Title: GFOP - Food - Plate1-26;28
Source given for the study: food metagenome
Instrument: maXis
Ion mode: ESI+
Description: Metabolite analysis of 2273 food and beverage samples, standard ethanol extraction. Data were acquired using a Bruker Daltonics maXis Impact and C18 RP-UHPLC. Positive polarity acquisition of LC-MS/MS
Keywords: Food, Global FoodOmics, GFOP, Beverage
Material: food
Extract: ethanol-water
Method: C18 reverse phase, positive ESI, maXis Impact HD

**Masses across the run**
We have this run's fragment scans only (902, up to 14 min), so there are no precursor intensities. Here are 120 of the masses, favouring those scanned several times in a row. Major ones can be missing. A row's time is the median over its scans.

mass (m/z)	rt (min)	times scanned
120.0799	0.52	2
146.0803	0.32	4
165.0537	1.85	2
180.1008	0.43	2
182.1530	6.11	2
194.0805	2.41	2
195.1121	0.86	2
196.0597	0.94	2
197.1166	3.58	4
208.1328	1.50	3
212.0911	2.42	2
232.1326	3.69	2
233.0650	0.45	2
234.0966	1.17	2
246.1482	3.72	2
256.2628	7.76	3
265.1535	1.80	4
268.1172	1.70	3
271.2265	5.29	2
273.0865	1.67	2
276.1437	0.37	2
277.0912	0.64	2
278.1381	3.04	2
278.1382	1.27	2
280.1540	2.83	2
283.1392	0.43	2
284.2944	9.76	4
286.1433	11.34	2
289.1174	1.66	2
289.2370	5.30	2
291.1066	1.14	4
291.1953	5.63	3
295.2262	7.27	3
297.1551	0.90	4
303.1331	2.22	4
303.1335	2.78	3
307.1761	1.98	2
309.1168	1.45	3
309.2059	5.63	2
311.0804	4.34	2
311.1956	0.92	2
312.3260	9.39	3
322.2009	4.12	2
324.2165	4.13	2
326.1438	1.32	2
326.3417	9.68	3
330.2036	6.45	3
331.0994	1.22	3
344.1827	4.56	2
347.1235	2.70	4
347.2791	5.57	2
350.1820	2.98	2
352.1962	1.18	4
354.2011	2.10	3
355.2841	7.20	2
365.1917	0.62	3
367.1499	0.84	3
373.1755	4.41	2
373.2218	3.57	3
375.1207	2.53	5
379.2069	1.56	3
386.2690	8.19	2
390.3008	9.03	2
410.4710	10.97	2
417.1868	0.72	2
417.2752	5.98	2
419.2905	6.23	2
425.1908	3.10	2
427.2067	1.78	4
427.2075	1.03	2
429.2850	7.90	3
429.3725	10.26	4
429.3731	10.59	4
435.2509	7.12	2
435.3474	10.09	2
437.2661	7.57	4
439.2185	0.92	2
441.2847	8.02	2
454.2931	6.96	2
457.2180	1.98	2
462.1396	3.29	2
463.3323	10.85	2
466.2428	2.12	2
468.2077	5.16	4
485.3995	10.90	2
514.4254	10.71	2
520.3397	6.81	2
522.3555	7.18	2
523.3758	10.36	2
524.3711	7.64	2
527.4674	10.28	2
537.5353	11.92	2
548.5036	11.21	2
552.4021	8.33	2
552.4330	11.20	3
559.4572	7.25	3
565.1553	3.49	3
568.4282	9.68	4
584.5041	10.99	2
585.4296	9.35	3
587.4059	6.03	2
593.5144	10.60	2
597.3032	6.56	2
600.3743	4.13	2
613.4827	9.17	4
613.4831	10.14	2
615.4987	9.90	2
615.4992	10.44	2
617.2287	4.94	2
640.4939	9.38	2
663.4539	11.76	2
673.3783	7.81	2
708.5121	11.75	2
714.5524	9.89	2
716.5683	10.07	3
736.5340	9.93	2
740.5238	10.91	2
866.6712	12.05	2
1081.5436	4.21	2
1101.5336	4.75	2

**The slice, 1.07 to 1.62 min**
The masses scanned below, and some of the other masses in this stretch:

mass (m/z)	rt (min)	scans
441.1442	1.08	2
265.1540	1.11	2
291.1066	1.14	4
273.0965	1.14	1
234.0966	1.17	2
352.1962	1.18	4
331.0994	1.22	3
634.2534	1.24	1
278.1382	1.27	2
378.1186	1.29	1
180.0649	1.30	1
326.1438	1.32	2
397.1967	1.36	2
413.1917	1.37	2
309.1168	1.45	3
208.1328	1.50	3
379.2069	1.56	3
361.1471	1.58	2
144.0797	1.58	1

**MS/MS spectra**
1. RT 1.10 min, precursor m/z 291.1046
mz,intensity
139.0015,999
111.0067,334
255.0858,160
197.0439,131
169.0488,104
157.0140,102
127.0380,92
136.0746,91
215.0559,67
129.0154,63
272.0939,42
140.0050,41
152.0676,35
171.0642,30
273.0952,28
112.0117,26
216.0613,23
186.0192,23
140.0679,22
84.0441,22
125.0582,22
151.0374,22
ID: By mass alone: 127.0380 C6H7O3+, 111.0067 C5H3O3+. Tentative formulas, best first: C10H20NaO8+, score 0.31.

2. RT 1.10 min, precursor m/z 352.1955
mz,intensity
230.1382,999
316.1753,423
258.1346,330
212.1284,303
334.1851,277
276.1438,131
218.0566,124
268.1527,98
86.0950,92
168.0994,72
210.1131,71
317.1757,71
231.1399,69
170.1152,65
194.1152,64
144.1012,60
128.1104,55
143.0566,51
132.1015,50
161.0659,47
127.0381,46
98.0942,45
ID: By mass alone: 144.1012 C7H14NO2+, 132.1015 C6H14NO2+.

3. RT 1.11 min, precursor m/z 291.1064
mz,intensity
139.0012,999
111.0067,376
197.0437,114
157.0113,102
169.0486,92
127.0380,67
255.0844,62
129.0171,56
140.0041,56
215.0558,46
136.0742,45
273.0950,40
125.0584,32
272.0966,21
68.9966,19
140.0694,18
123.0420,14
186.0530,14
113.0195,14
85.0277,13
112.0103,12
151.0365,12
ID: Ion formula probably C12H19O8+. This scan alone may not settle the call.
Candidates for C12H20O9 [M+H-H2O]+, with the chance of each: CC(C)OC1OC(COC(=O)CC(=O)O)C(O)C(O)C1O (in silico) (0.10); not listed (0.90)
Peaks: m/z 255.0844 C12H15O6+ (loss of 2 H2O); m/z 197.0437 C9H9O5+; m/z 169.0486 C8H9O4+; m/z 129.0171 C5H5O4+; m/z 127.0380 C6H7O3+; m/z 111.0067 C5H3O3+

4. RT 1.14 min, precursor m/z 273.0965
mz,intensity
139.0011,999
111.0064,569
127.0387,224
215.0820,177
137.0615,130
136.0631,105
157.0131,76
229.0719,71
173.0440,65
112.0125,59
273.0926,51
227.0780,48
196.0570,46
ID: Ion formula probably C12H17O7+.
Candidates for C12H18O8 [M+H-H2O]+, with the chance of each: 3-acetyloxy-5-ethoxy-3-ethoxycarbonyl-5-oxopentanoic acid, CCOC(=O)CC(CC(=O)O)(OC(C)=O)C(=O)OCC (0.13); not listed (0.87)
Peaks: m/z 273.0926 C12H17O7+ (precursor); m/z 173.0440 C7H9O5+; m/z 157.0131 C6H5O5+; m/z 127.0387 C6H7O3+; m/z 111.0064 C5H3O3+

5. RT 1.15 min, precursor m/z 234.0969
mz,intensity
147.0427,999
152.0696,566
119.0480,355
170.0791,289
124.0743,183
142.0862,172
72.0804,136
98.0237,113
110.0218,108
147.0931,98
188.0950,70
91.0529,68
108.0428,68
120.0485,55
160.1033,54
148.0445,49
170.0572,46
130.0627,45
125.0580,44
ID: Ion C9H16NO6+, likely [M+H]+ of C9H15NO6; structure open.
Candidates for C9H15NO6 [M+H]+, with the chance of each: CC(C)C(NC(=O)C(O)CC(=O)O)C(=O)O (0.21); 2-[[(1S)-1-carboxyethyl]amino]hexanedioic acid, CC(NC(CCCC(=O)O)C(=O)O)C(=O)O (0.06); not listed (0.73)
Peaks: m/z 152.0696 C8H10NO2+; m/z 142.0862 C7H12NO2+ (loss of C2H4O4); m/z 124.0743 C7H10NO+; m/z 119.0480 C8H7O+; m/z 98.0237 C4H4NO2+; m/z 91.0529 C7H7+; m/z 72.0804 C4H10N+

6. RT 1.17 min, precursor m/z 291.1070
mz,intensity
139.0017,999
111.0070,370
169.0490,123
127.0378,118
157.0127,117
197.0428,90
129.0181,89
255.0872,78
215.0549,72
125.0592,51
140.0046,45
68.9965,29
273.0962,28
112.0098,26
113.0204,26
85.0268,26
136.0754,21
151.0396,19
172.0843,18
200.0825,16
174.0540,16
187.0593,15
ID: Composition C12H19O8+; not identified further. Class: Organooxygen compounds. This scan alone may not settle the call.
Candidates for C12H20O9 [M+H-H2O]+, with the chance of each: CC(C)OC1OC(COC(=O)CC(=O)O)C(O)C(O)C1O (in silico) (0.15); not listed (0.85)
Peaks: m/z 197.0428 C9H9O5+; m/z 169.0490 C8H9O4+; m/z 157.0127 C6H5O5+; m/z 129.0181 C5H5O4+; m/z 127.0378 C6H7O3+; m/z 125.0592 C7H9O2+; m/z 111.0070 C5H3O3+

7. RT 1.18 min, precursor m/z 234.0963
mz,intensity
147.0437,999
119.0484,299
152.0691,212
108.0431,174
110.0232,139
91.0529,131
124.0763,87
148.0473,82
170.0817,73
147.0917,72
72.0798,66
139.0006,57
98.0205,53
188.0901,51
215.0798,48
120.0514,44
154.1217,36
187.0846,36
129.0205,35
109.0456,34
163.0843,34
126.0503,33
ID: Ion C9H16NO6+, likely [M+H]+ of C9H15NO6; structure open.

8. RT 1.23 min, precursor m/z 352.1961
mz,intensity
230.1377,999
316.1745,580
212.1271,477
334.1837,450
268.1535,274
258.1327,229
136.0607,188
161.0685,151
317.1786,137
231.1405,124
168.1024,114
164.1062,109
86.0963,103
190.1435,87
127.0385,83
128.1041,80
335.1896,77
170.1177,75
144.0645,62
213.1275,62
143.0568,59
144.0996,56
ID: Ion C15H30NO8+, likely [M+H]+ of C15H29NO8; structure open. Class: Carboxylic acids and derivatives.
Peaks: m/z 334.1837 C15H28NO7+ (loss of H2O); m/z 316.1745 C15H26NO6+ (loss of 2 H2O); m/z 268.1535 C14H22NO4+; m/z 258.1327 C12H20NO5+; m/z 230.1377 C11H20NO4+; m/z 190.1435 C9H20NO3+; m/z 164.1062 C10H14NO+; m/z 144.0645 C6H10NO3+; m/z 136.0607 C4H10NO4+; m/z 127.0385 C6H7O3+; m/z 86.0963 C5H12N+

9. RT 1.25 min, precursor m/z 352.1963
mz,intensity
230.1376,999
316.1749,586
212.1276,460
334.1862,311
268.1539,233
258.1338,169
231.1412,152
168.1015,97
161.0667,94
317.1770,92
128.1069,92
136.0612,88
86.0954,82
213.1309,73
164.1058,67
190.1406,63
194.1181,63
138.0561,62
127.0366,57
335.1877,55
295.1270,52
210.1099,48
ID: Tentative formulas, best first: C15H30NO8+, score 0.90. Under C15H30NO8+: fragment formulas: 316.1749 C15H26NO6+, 268.1539 C14H22NO4+, 230.1376 C11H20NO4+, 168.1015 C9H14NO2+, 164.1058 C10H14NO+, 128.1069 C7H14NO+, 86.0954 C5H12N+.

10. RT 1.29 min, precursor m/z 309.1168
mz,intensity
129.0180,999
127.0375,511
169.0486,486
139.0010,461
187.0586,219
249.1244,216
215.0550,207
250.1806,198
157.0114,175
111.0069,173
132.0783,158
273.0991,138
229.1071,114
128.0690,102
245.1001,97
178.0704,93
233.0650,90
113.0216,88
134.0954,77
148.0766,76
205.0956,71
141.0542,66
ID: By mass alone: 141.0542 C7H9O3+, 129.0180 C5H5O4+.

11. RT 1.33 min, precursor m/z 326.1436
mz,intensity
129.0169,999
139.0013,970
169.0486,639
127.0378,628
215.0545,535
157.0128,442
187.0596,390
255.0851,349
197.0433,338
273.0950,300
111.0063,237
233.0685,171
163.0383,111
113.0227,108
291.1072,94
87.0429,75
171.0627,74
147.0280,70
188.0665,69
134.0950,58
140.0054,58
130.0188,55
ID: Ion C12H24NO9+, likely [M+NH4]+ of C12H20O9; structure open. Class: Carboxylic acids and derivatives.
Peaks: m/z 273.0950 C12H17O7+ (loss of 2 H2O + NH3); m/z 255.0851 C12H15O6+; m/z 215.0545 C9H11O6+; m/z 197.0433 C9H9O5+; m/z 169.0486 C8H9O4+; m/z 163.0383 C9H7O3+; m/z 157.0128 C6H5O5+; m/z 147.0280 C5H7O5+; m/z 129.0169 C5H5O4+; m/z 127.0378 C6H7O3+; m/z 113.0227 C5H5O3+; m/z 111.0063 C5H3O3+; m/z 87.0429 C4H7O2+

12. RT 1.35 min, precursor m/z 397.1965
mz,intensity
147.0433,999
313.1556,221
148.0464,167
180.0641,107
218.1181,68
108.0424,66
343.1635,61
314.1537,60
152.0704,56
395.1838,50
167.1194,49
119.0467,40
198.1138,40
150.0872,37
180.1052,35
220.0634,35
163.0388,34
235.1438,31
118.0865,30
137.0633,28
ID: Ion C19H29N2O7+, likely [M+H]+ of C19H28N2O7; structure open. Class: Cinnamic acids and derivatives.
Candidates for C19H28N2O7 [M+H]+, with the chance of each: O=C(C=Cc1ccc(O)cc1)NCCCCNCC(=O)C(O)C(O)C(O)CO (in silico) (0.22); not listed (0.78)
Peaks: m/z 343.1635 C19H23N2O4+ (loss of 3 H2O); m/z 180.0641 C9H10NO3+; m/z 152.0704 C8H10NO2+; m/z 147.0433 C9H7O2+

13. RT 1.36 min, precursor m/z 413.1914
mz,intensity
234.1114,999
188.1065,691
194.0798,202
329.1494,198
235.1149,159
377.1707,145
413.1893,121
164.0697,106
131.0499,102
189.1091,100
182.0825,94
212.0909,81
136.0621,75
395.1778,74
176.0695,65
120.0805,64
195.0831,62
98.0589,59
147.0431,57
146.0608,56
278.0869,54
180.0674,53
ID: Ion C19H29N2O8+, likely [M+H]+ of C19H28N2O8; structure open. Class: Carboxylic acids and derivatives.
Peaks: m/z 413.1893 C19H29N2O8+ (precursor); m/z 395.1778 C19H27N2O7+ (loss of H2O); m/z 234.1114 C13H16NO3+; m/z 212.0909 C10H14NO4+; m/z 194.0798 C10H12NO3+; m/z 188.1065 C12H14NO+; m/z 176.0695 C10H10NO2+; m/z 164.0697 C9H10NO2+; m/z 147.0431 C9H7O2+; m/z 120.0805 C8H10N+; m/z 98.0589 C5H8NO+

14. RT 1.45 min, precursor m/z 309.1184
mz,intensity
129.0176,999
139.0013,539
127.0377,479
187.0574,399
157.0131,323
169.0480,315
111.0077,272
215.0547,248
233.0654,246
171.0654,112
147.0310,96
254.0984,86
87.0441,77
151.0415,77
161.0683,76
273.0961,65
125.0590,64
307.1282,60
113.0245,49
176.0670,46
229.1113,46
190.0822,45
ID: By mass alone: 171.0654 C9H7N4+, 129.0176 C5H5O4+, 125.0590 C7H9O2+, 87.0441 C4H7O2+. Tentative formulas, best first: C13H25O4S2+, score 0.24.

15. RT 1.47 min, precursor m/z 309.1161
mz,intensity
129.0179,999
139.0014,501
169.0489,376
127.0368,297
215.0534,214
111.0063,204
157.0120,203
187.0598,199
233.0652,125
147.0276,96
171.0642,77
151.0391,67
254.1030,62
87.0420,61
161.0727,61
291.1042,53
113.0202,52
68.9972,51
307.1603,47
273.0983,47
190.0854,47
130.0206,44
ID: By mass alone: 169.0489 C8H9O4+, 129.0179 C5H5O4+.

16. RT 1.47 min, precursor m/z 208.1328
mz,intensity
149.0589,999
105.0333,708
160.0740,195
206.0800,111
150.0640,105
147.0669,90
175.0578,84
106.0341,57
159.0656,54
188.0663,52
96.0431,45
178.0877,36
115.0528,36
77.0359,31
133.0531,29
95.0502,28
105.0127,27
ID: Ion formula probably C12H18NO2+. The call may need more than this one scan.
Candidates for C12H18NO2 [M]+, with the chance of each: Benzoylcholine, C[N+](C)(C)CCOC(=O)c1ccccc1 (0.48); not listed (0.52)
Peaks: m/z 160.0740 C10H10NO+; m/z 149.0589 C9H9O2+ (loss of C3H9N); m/z 105.0333 C7H5O+; m/z 96.0431 C5H6NO+

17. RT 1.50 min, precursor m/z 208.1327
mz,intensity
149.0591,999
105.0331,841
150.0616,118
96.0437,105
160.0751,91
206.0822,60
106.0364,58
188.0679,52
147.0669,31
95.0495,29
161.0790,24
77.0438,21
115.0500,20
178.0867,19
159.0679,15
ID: [M]+ of C12H18NO2; best candidate, uncertain: Benzoylcholine, C[N+](C)(C)CCOC(=O)c1ccccc1. Class: Benzene and substituted derivatives.
Candidates for C12H18NO2 [M]+, with the chance of each: Benzoylcholine, C[N+](C)(C)CCOC(=O)c1ccccc1 (0.66); not listed (0.34)
Peaks: m/z 160.0751 C10H10NO+; m/z 149.0591 C9H9O2+ (loss of C3H9N); m/z 105.0331 C7H5O+; m/z 96.0437 C5H6NO+

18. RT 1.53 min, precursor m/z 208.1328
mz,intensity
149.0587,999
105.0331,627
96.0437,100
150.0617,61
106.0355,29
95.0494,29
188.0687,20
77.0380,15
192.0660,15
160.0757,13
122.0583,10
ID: [M]+ of C12H18NO2; best candidate, uncertain: Benzoylcholine, C[N+](C)(C)CCOC(=O)c1ccccc1. Class: Benzene and substituted derivatives.
Candidates for C12H18NO2 [M]+, with the chance of each: Benzoylcholine, C[N+](C)(C)CCOC(=O)c1ccccc1 (0.67); not listed (0.33)
Peaks: m/z 149.0587 C9H9O2+ (loss of C3H9N); m/z 105.0331 C7H5O+; m/z 96.0437 C5H6NO+

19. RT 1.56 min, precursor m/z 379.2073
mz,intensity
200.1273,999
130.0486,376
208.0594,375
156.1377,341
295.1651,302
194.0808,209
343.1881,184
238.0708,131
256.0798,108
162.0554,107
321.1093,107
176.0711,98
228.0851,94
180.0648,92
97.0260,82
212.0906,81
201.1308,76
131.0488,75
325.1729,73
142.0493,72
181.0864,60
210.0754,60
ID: Ion C16H31N2O8+, likely [M+H]+ of C16H30N2O8; structure open. Class: Carboxylic acids and derivatives.
Peaks: m/z 325.1729 C16H25N2O5+ (loss of 3 H2O); m/z 208.0594 C10H10NO4+; m/z 200.1273 C10H18NO3+; m/z 194.0808 C10H12NO3+; m/z 180.0648 C9H10NO3+; m/z 156.1377 C9H18NO+; m/z 142.0493 C6H8NO3+; m/z 131.0488 C9H7O+; m/z 130.0486 C5H8NO3+

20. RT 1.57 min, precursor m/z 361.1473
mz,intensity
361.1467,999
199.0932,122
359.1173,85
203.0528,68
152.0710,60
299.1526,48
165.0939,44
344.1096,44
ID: Ion formula probably C14H26NaO9+. This scan alone may not settle the call.

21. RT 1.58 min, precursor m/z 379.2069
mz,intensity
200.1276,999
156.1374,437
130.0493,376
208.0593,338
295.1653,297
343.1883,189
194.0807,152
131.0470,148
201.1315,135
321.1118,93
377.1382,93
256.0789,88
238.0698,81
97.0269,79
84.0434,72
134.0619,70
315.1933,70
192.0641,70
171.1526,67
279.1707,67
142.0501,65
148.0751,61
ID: By mass alone: 156.1374 C9H18NO+, 130.0493 C5H8NO3+, 84.0434 C4H6NO+.

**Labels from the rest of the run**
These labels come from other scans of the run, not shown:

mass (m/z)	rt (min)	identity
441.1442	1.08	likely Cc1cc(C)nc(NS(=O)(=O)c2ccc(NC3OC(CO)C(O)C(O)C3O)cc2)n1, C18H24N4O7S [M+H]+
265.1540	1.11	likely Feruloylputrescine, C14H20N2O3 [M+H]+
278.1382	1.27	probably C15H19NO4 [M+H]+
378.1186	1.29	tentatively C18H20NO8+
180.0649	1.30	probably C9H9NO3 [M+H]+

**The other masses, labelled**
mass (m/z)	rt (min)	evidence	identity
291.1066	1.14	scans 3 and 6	tentatively C12H19O8+
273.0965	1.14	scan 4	tentatively C12H17O7+
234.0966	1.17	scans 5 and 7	probably C9H15NO6 [M+H]+
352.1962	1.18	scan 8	probably C15H29NO8 [M+H]+
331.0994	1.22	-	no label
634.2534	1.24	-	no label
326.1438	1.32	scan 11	probably C12H20O9 [M+NH4]+
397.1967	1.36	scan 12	probably C19H28N2O7 [M+H]+
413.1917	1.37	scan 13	probably C19H28N2O8 [M+H]+
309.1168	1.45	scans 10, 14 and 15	no label
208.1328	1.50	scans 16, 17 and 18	tentatively Benzoylcholine, C12H18NO2 [M]+
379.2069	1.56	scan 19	probably C16H30N2O8 [M+H]+
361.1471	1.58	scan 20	tentatively C14H26NaO9+
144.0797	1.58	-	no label